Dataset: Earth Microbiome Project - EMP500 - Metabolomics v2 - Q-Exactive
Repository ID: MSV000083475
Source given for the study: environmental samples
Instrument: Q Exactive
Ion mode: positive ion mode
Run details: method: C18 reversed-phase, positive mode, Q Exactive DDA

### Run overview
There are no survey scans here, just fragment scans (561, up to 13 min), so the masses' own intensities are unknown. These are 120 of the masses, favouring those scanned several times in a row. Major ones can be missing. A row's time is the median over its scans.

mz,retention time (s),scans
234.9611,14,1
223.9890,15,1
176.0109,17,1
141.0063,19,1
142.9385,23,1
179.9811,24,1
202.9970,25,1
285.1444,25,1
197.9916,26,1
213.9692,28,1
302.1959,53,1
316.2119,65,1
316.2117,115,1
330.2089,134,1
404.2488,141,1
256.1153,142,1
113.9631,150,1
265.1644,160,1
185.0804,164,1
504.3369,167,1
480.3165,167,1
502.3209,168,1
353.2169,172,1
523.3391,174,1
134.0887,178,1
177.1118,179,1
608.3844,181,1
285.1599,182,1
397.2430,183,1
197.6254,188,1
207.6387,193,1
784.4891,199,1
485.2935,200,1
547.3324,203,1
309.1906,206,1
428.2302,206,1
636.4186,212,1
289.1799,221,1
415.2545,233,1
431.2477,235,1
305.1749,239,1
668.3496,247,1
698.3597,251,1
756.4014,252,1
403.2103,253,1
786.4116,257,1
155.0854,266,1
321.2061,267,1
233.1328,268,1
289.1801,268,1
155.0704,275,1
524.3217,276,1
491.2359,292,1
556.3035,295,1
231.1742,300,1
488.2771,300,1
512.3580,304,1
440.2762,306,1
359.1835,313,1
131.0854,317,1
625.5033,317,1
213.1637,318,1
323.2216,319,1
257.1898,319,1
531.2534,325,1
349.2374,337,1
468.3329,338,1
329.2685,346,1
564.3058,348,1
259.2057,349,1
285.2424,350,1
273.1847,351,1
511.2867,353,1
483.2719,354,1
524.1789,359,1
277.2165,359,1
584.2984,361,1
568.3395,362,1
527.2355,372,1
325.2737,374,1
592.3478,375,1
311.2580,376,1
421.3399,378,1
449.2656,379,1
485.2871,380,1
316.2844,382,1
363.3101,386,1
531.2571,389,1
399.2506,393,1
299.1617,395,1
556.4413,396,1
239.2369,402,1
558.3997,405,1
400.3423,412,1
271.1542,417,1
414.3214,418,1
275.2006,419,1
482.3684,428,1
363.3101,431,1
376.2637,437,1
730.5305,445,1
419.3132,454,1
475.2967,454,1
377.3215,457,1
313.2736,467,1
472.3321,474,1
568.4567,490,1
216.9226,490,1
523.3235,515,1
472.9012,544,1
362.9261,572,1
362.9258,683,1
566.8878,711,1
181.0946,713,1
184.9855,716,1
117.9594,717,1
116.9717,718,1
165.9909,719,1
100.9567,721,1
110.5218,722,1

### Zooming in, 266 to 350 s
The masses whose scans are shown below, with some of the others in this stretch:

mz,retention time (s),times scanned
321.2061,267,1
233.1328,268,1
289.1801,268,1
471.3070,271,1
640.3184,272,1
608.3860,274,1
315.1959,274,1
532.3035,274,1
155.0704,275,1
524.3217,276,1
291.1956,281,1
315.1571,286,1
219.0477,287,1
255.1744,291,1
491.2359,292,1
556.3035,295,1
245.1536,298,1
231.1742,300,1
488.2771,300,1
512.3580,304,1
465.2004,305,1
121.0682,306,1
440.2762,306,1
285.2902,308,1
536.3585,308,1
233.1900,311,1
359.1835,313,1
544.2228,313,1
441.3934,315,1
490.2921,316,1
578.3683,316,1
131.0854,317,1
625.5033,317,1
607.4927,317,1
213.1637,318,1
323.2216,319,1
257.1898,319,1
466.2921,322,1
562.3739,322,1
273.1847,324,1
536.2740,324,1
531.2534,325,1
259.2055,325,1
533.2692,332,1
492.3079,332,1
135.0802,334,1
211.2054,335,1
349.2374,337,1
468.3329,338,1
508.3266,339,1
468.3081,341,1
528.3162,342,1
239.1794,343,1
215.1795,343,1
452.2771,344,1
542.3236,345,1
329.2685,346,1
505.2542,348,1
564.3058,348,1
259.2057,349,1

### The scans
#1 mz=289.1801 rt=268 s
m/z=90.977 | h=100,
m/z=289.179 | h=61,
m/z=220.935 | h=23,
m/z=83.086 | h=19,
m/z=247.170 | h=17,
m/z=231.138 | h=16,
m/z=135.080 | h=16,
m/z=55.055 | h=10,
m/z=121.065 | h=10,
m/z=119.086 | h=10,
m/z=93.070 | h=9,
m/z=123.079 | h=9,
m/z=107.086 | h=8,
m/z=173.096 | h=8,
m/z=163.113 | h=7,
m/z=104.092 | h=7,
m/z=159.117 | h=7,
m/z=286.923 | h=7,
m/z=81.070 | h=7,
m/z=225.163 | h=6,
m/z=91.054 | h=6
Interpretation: Ion formula C18H25O3+; adduct and structure open.

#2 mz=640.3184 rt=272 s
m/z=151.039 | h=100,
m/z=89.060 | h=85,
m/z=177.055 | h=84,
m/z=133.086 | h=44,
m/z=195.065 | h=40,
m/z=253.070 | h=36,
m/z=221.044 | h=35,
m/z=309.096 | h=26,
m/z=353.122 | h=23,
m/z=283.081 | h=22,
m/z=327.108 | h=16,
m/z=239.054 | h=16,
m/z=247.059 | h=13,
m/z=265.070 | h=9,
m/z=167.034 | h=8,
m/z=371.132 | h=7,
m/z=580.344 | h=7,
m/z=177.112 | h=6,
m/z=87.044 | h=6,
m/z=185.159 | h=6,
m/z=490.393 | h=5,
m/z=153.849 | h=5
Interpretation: By mass alone: 133.086 C6H13O3+, 89.060 C4H9O2+, 87.044 C4H7O2+. Often a marker: 133.086 (polyethylene glycol unit), 89.060 (polyethylene glycol unit); isomers are possible. No confident formula. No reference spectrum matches.

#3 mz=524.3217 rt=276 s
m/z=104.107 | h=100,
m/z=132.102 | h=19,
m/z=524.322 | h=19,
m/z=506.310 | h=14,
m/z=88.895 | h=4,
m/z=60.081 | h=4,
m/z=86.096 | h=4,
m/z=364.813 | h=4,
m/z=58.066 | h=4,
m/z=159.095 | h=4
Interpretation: Ion formula probably C28H46NO8+. Confidence 0.84.
Assigned peaks:
  m/z 60.081 C3H10N+
  m/z 86.096 C5H12N+
  m/z 104.107 C5H14NO+
  m/z 132.102 C6H14NO2+
  m/z 506.310 C28H44NO7+
  m/z 524.322 C28H46NO8+ precursor

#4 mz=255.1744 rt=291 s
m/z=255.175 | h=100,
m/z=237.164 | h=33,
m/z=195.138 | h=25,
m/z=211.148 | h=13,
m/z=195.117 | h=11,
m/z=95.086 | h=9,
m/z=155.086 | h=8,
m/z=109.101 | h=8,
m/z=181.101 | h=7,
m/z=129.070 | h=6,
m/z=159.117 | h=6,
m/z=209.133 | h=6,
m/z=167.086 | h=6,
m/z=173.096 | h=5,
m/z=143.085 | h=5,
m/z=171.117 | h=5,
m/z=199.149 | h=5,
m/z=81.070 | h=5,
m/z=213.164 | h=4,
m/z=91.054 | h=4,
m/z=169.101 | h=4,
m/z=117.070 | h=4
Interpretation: Ion formula C18H23O+; adduct and structure open. Confidence 0.99.
Assigned peaks:
  m/z 81.070 C6H9+
  m/z 91.054 C7H7+
  m/z 95.086 C7H11+
  m/z 109.101 C8H13+
  m/z 117.070 C9H9+
  m/z 129.070 C10H9+
  m/z 143.085 C11H11+
  m/z 155.086 C12H11+
  m/z 159.117 C12H15+
  m/z 167.086 C13H11+
  m/z 169.101 C13H13+
  m/z 171.117 C13H15+
  m/z 173.096 C12H13O+
  m/z 181.101 C14H13+
  m/z 195.117 C15H15+
  m/z 209.133 C16H17+
  m/z 211.148 C16H19+
  m/z 213.164 C16H21+
  m/z 237.164 C18H21+
  m/z 255.175 C18H23O+ precursor

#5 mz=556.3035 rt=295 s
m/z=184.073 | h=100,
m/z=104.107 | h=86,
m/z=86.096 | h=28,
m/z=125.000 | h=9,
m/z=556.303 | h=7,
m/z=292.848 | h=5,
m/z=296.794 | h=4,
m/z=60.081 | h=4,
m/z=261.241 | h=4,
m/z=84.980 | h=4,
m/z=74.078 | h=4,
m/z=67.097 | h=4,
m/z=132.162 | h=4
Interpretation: Ion formula C28H47NO8P+; adduct and structure open. Confidence 0.99.
Assigned peaks:
  m/z 60.081 C3H10N+
  m/z 86.096 C5H12N+
  m/z 104.107 C5H14NO+
  m/z 125.000 C2H6O4P+
  m/z 184.073 C5H15NO4P+
  m/z 556.303 C28H47NO8P+ precursor

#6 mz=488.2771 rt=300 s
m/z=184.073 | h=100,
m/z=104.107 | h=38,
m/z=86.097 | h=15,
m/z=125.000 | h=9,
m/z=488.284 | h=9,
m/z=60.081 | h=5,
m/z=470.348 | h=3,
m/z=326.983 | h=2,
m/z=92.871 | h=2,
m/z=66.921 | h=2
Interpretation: Fragments are those of a lysophosphatidylcholine. Mass fits LPC 16:4, C24H42NO7P, as [M+H]+. Double-bond position and branching are not determined.
Assigned peaks:
  m/z 60.081 C3H10N+
  m/z 86.097 C5H12N+
  m/z 104.107 C5H14NO+
  m/z 125.000 C2H6O4P+
  m/z 184.073 C5H15NO4P+

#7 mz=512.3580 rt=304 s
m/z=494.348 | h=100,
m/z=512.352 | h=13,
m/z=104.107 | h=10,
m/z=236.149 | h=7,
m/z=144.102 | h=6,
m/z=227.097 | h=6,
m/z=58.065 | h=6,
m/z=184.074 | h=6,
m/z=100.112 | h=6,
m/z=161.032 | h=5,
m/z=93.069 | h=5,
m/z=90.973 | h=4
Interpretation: Likely formula C28H49NO7 ([M+H]+, ion C28H50NO7+). Confidence 0.92.
Assigned peaks:
  m/z 58.065 C3H8N+
  m/z 93.069 C7H9+
  m/z 100.112 C6H14N+
  m/z 104.107 C5H14NO+
  m/z 144.102 C7H14NO2+
  m/z 236.149 C10H22NO5+
  m/z 494.348 C28H48NO6+
  m/z 512.352 C28H50NO7+ precursor

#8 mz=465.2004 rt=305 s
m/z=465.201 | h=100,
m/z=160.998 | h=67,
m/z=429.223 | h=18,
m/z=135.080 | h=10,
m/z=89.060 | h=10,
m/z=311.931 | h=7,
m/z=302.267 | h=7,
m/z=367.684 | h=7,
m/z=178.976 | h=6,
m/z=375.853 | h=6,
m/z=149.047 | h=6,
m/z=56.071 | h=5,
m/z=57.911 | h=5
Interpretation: Precursor loses HCl to 429.223. By mass alone: 135.080 C9H11O+, 89.060 C4H9O2+. Often a marker: 89.060 (polyethylene glycol unit); isomers are possible. No confident formula. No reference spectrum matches.

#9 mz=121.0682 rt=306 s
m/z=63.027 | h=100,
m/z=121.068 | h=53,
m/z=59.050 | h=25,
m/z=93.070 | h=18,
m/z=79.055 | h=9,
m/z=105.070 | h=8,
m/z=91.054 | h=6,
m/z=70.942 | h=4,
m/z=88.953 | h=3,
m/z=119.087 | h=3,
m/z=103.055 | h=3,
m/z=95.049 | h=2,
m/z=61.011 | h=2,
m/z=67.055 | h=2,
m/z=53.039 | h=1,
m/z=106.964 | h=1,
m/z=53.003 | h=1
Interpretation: Likely formula C5H13OS ([M]+, ion C5H13OS+). Confidence 0.94.
Structure candidates for C5H13OS [M]+, most likely first:
  15% 2-hydroxypropyl(dimethyl)sulfanium, CC(O)C[S+](C)C
  6% CCC(O)[S+](C)C (in silico)
  6% CC(CO)[S+](C)C (in silico)
  3% 3-hydroxypropyl(dimethyl)sulfanium, C[S+](C)CCCO
  70% none of these
Assigned peaks:
  m/z 59.050 C3H7O+
  m/z 63.027 C2H7S+
  m/z 121.068 C5H13OS+ precursor

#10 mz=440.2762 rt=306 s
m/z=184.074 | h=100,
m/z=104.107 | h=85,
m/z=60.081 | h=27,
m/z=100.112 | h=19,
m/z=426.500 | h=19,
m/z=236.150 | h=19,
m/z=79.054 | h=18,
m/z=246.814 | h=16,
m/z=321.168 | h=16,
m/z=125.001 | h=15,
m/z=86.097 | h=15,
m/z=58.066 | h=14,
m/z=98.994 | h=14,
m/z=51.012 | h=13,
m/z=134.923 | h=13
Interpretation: LPC 12:0, C20H42NO7P, [M+H]+; lysophosphatidylcholine by its class-specific fragments. The spectrum gives chain length, not branching or attachment site.
Assigned peaks:
  m/z 58.066 C3H8N+
  m/z 60.081 C3H10N+
  m/z 79.054 C6H7+
  m/z 86.097 C5H12N+
  m/z 100.112 C6H14N+
  m/z 104.107 C5H14NO+
  m/z 125.001 C2H6O4P+
  m/z 184.074 C5H15NO4P+

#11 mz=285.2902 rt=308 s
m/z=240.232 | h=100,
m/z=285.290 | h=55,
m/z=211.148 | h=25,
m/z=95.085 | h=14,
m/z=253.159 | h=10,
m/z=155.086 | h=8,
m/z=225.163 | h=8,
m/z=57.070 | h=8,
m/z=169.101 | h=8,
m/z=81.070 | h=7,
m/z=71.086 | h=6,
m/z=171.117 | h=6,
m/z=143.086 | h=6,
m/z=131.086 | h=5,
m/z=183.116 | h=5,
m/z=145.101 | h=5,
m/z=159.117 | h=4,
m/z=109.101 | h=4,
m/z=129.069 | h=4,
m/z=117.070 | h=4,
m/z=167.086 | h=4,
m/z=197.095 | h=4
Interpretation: Likely formula C17H36N2O ([M+H]+, ion C17H37N2O+). Confidence 0.92.
Structure candidates for C17H36N2O [M+H]+, most likely first:
  7% N-[2-(dimethylamino)ethyl]tridecanamide, CCCCCCCCCCCCC(=O)NCCN(C)C
  7% N-[3-(Dimethylamino)propyl]dodecanamide, CCCCCCCCCCCC(=O)NCCCN(C)C
  86% none of these
Assigned peaks:
  m/z 57.070 C4H9+
  m/z 71.086 C5H11+
  m/z 81.070 C6H9+
  m/z 95.085 C7H11+
  m/z 109.101 C8H13+
  m/z 240.232 C15H30NO+
  m/z 285.290 C17H37N2O+ precursor

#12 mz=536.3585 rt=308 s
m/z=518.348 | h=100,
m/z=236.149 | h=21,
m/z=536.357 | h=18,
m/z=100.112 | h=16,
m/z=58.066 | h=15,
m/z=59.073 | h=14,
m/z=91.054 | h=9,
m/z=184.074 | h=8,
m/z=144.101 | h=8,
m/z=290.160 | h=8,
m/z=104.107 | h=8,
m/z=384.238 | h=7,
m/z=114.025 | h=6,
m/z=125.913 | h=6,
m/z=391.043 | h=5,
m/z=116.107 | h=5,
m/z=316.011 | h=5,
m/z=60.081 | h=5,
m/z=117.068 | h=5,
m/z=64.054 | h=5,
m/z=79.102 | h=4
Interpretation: Ion formula probably C30H50NO7+. Confidence 0.51.
Assigned peaks:
  m/z 58.066 C3H8N+
  m/z 60.081 C3H10N+
  m/z 91.054 C7H7+
  m/z 100.112 C6H14N+
  m/z 104.107 C5H14NO+
  m/z 116.107 C6H14NO+
  m/z 144.101 C7H14NO2+
  m/z 236.149 C10H22NO5+
  m/z 290.160 C13H24NO6+
  m/z 384.238 C20H34NO6+
  m/z 518.348 C30H48NO6+
  m/z 536.357 C30H50NO7+ precursor

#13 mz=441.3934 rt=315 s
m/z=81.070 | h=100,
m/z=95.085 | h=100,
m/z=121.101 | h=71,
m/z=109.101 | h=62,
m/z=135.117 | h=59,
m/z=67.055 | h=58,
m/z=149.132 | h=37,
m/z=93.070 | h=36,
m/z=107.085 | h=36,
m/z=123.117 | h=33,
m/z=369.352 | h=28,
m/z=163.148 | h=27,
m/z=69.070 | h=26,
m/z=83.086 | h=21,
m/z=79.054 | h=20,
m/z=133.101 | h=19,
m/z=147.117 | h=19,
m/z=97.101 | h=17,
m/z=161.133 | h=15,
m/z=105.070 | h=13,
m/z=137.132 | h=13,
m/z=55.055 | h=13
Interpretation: Likely formula C27H52O4 ([M+H]+, ion C27H53O4+). Confidence 0.96.
Assigned peaks:
  m/z 55.055 C4H7+
  m/z 67.055 C5H7+
  m/z 69.070 C5H9+
  m/z 79.054 C6H7+
  m/z 81.070 C6H9+
  m/z 83.086 C6H11+
  m/z 93.070 C7H9+
  m/z 95.085 C7H11+
  m/z 97.101 C7H13+
  m/z 105.070 C8H9+
  m/z 107.085 C8H11+
  m/z 109.101 C8H13+
  m/z 121.101 C9H13+
  m/z 123.117 C9H15+
  m/z 133.101 C10H13+
  m/z 135.117 C10H15+
  m/z 137.132 C10H17+
  m/z 147.117 C11H15+
  m/z 149.132 C11H17+
  m/z 161.133 C12H17+
  m/z 163.148 C12H19+
  m/z 369.352 C27H45+

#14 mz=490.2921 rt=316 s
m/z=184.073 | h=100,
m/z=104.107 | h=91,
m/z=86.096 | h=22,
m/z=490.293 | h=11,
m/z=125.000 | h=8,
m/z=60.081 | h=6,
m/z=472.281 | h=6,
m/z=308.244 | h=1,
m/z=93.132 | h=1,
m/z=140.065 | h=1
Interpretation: Level 3: LPC 16:3 | C24H44NO7P | [M+H]+.
Assigned peaks:
  m/z 60.081 C3H10N+
  m/z 86.096 C5H12N+
  m/z 104.107 C5H14NO+
  m/z 125.000 C2H6O4P+
  m/z 184.073 C5H15NO4P+
  m/z 472.281 C24H43NO6P+
  m/z 490.293 C24H45NO7P+ precursor

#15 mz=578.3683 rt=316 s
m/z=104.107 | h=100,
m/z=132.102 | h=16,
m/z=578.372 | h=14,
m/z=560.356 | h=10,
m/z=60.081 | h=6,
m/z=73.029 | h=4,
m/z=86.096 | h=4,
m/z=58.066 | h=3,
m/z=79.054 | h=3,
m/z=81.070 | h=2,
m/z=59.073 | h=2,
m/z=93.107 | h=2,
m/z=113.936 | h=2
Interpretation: Ion formula probably C32H52NO8+. Confidence 0.52.
Assigned peaks:
  m/z 60.081 C3H10N+
  m/z 104.107 C5H14NO+
  m/z 132.102 C6H14NO2+
  m/z 578.372 C32H52NO8+ precursor

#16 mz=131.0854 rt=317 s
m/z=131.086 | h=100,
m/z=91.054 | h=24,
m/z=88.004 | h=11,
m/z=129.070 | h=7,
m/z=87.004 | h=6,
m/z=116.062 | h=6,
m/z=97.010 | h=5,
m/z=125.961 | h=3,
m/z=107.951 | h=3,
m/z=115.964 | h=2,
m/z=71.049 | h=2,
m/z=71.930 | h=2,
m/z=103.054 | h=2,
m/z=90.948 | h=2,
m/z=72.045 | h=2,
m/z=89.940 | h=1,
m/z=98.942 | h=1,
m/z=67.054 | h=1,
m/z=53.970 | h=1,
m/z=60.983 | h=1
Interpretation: Ion formula probably C10H11+.

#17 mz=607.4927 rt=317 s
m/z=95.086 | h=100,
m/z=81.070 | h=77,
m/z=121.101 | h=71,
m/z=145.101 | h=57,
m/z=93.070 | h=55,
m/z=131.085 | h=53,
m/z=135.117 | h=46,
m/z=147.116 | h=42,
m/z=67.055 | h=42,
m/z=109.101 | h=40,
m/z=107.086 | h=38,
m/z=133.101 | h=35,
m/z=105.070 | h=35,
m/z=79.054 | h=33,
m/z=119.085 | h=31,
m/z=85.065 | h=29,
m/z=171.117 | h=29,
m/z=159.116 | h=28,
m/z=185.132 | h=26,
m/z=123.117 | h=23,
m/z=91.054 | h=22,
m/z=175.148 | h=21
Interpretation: Best formula C37H66O6 as [M+H]+; not identified further.
Assigned peaks:
  m/z 67.055 C5H7+
  m/z 79.054 C6H7+
  m/z 81.070 C6H9+
  m/z 85.065 C5H9O+
  m/z 91.054 C7H7+
  m/z 93.070 C7H9+
  m/z 95.086 C7H11+
  m/z 105.070 C8H9+
  m/z 107.086 C8H11+
  m/z 109.101 C8H13+
  m/z 119.085 C9H11+
  m/z 121.101 C9H13+
  m/z 123.117 C9H15+
  m/z 131.085 C10H11+
  m/z 133.101 C10H13+
  m/z 135.117 C10H15+
  m/z 145.101 C11H13+
  m/z 147.116 C11H15+
  m/z 159.116 C12H15+
  m/z 171.117 C13H15+
  m/z 175.148 C13H19+
  m/z 185.132 C14H17+

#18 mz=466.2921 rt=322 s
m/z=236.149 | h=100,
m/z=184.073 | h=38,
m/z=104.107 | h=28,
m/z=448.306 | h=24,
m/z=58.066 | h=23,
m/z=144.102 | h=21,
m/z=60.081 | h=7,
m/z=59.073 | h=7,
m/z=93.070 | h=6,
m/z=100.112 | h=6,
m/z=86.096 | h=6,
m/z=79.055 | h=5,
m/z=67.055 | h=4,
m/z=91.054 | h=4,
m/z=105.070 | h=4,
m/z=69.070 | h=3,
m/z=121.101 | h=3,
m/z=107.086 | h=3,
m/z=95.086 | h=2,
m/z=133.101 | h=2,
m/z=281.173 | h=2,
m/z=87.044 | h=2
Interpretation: Level 3: LPC 14:1 | C22H44NO7P | [M+H]+.
Assigned peaks:
  m/z 58.066 C3H8N+
  m/z 60.081 C3H10N+
  m/z 67.055 C5H7+
  m/z 79.055 C6H7+
  m/z 86.096 C5H12N+
  m/z 93.070 C7H9+
  m/z 100.112 C6H14N+
  m/z 104.107 C5H14NO+
  m/z 144.102 C7H14NO2+
  m/z 184.073 C5H15NO4P+

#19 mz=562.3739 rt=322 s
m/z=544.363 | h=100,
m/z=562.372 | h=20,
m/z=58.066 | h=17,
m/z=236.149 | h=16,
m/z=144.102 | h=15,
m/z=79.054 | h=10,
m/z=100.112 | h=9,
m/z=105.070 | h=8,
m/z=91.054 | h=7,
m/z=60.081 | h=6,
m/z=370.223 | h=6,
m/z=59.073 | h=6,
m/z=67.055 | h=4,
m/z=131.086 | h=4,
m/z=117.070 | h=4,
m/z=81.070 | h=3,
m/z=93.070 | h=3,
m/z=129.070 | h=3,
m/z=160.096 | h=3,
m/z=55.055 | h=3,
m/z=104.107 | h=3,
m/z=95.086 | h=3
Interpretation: Ion formula C32H52NO7+; adduct and structure open. Confidence 0.97.
Assigned peaks:
  m/z 58.066 C3H8N+
  m/z 60.081 C3H10N+
  m/z 67.055 C5H7+
  m/z 79.054 C6H7+
  m/z 91.054 C7H7+
  m/z 100.112 C6H14N+
  m/z 105.070 C8H9+
  m/z 144.102 C7H14NO2+
  m/z 236.149 C10H22NO5+
  m/z 370.223 C19H32NO6+
  m/z 544.363 C32H50NO6+
  m/z 562.372 C32H52NO7+ precursor

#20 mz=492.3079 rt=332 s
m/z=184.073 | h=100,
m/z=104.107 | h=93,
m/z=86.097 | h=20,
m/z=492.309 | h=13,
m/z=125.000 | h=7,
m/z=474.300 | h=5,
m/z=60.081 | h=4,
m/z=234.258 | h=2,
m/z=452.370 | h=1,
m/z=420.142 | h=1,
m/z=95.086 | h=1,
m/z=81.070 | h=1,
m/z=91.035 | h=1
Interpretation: [M+H]+ of LPC 16:2, C24H46NO7P (rule-based lipid annotation). Double-bond position and branching are not determined.
Assigned peaks:
  m/z 86.097 C5H12N+
  m/z 104.107 C5H14NO+
  m/z 125.000 C2H6O4P+
  m/z 184.073 C5H15NO4P+
  m/z 492.309 C24H47NO7P+ precursor

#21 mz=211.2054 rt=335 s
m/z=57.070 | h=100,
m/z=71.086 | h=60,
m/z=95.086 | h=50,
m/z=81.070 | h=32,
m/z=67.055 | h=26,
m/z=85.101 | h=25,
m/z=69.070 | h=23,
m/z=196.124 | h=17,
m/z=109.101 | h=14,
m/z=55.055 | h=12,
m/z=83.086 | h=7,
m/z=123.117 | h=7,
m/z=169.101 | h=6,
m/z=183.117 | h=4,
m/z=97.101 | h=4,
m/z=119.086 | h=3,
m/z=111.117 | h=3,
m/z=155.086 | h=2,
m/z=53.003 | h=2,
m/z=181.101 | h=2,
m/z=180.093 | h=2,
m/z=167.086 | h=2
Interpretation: Tentatively Myristic acid, CCCCCCCCCCCCCC(=O)O or a related isomer (C14H28O2, [M+H-H2O]+). Confidence 0.55.
Structure candidates for C14H28O2 [M+H-H2O]+, most likely first:
  33% Myristic acid, CCCCCCCCCCCCCC(=O)O
  8% 2-hydroxytetradecan-5-one, CCCCCCCCCC(=O)CCC(C)O
  5% 1-hydroxytetradecan-4-one, CCCCCCCCCCC(=O)CCCO
  54% none of these
Assigned peaks:
  m/z 55.055 C4H7+
  m/z 57.070 C4H9+
  m/z 67.055 C5H7+
  m/z 69.070 C5H9+
  m/z 71.086 C5H11+
  m/z 81.070 C6H9+
  m/z 83.086 C6H11+
  m/z 85.101 C6H13+
  m/z 95.086 C7H11+
  m/z 109.101 C8H13+
  m/z 123.117 C9H15+

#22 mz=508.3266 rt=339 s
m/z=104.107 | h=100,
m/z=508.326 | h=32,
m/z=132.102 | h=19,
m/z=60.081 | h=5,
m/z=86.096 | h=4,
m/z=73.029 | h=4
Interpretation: Ion formula C28H46NO7+; adduct and structure open. Confidence 0.93.
Assigned peaks:
  m/z 60.081 C3H10N+
  m/z 86.096 C5H12N+
  m/z 104.107 C5H14NO+
  m/z 132.102 C6H14NO2+
  m/z 508.326 C28H46NO7+ precursor

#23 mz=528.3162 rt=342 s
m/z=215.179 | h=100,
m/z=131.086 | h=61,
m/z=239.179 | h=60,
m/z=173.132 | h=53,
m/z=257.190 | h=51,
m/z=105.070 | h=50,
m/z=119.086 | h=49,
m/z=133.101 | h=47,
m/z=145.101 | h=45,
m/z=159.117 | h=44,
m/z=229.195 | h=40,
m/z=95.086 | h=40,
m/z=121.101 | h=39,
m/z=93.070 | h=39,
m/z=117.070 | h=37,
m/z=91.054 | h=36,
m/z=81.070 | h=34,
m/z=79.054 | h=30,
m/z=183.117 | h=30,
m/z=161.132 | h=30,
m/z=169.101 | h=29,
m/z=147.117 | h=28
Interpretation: Ion formula probably C27H46NO9+. Confidence 0.60.
Assigned peaks:
  m/z 79.054 C6H7+
  m/z 81.070 C6H9+
  m/z 91.054 C7H7+
  m/z 93.070 C7H9+
  m/z 95.086 C7H11+
  m/z 105.070 C8H9+
  m/z 117.070 C9H9+
  m/z 119.086 C9H11+
  m/z 121.101 C9H13+
  m/z 131.086 C10H11+
  m/z 133.101 C10H13+
  m/z 145.101 C11H13+
  m/z 147.117 C11H15+
  m/z 159.117 C12H15+
  m/z 161.132 C12H17+
  m/z 169.101 C13H13+
  m/z 173.132 C13H17+
  m/z 183.117 C14H15+
  m/z 215.179 C16H23+
  m/z 229.195 C17H25+
  m/z 239.179 C18H23+
  m/z 257.190 C18H25O+

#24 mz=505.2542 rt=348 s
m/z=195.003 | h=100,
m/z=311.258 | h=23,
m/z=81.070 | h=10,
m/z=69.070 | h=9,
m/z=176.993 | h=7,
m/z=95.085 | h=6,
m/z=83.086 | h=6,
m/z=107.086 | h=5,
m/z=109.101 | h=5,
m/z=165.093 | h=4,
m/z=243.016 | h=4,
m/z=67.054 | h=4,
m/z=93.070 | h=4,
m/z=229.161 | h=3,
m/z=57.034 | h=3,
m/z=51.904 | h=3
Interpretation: Likely formula C22H43O9P ([M+Na]+, ion C22H43NaO9P+). Confidence 0.97.
Assigned peaks:
  m/z 69.070 C5H9+
  m/z 81.070 C6H9+
  m/z 83.086 C6H11+
  m/z 95.085 C7H11+
  m/z 107.086 C8H11+
  m/z 109.101 C8H13+
  m/z 176.993 C3H7NaO5P+
  m/z 195.003 C3H9NaO6P+
  m/z 311.258 C19H35O3+

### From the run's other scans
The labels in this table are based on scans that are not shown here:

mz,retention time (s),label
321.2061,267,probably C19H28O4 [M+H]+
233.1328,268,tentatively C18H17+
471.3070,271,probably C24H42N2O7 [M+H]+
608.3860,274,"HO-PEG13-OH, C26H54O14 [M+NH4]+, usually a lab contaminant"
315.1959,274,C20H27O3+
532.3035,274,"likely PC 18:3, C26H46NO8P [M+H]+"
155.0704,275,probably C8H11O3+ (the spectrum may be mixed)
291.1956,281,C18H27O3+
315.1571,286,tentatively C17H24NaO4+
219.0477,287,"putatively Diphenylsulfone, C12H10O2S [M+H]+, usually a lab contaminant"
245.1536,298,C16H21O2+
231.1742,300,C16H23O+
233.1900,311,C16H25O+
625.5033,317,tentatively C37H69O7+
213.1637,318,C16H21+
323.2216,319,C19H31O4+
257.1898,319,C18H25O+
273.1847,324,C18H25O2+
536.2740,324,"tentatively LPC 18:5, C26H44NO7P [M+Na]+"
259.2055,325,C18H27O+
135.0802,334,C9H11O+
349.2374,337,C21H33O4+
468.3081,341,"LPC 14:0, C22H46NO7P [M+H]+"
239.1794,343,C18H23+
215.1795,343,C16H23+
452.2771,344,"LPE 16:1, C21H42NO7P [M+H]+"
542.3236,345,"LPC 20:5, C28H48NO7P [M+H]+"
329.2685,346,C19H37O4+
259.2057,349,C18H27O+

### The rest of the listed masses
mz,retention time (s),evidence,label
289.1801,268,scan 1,probably C18H25O3+
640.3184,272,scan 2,unlabelled
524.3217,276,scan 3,tentatively C28H46NO8+
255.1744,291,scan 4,C18H23O+
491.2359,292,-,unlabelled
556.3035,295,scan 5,C28H47NO8P+
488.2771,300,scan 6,"LPC 16:4, C24H42NO7P [M+H]+"
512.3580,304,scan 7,probably C28H49NO7 [M+H]+
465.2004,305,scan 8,unlabelled
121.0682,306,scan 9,probably C5H13OS [M]+
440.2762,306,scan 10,"LPC 12:0, C20H42NO7P [M+H]+"
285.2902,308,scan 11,probably C17H36N2O [M+H]+
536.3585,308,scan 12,tentatively C30H50NO7+
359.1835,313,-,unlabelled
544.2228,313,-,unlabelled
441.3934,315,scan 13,probably C27H52O4 [M+H]+
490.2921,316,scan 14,"LPC 16:3, C24H44NO7P [M+H]+"
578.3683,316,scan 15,tentatively C32H52NO8+
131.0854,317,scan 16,tentatively C10H11+
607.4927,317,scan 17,probably C37H66O6 [M+H]+
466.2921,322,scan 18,"LPC 14:1, C22H44NO7P [M+H]+"
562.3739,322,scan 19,C32H52NO7+
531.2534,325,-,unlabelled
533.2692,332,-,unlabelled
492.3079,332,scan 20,"LPC 16:2, C24H46NO7P [M+H]+"
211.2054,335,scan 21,"tentatively Myristic acid or an isomer, C14H28O2 [M+H-H2O]+"
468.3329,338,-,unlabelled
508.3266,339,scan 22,C28H46NO7+
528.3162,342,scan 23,tentatively C27H46NO9+
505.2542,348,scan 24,probably C22H43O9P [M+Na]+
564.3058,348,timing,probably [M+Na]+ of the molecule that gives 542.3236 (LPC 20:5)

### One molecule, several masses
- At 345 s, 2 masses probably come from one molecule, LPC 20:5 (C28H48NO7P): 542.3236 [M+H]+ and 564.3058 [M+Na]+.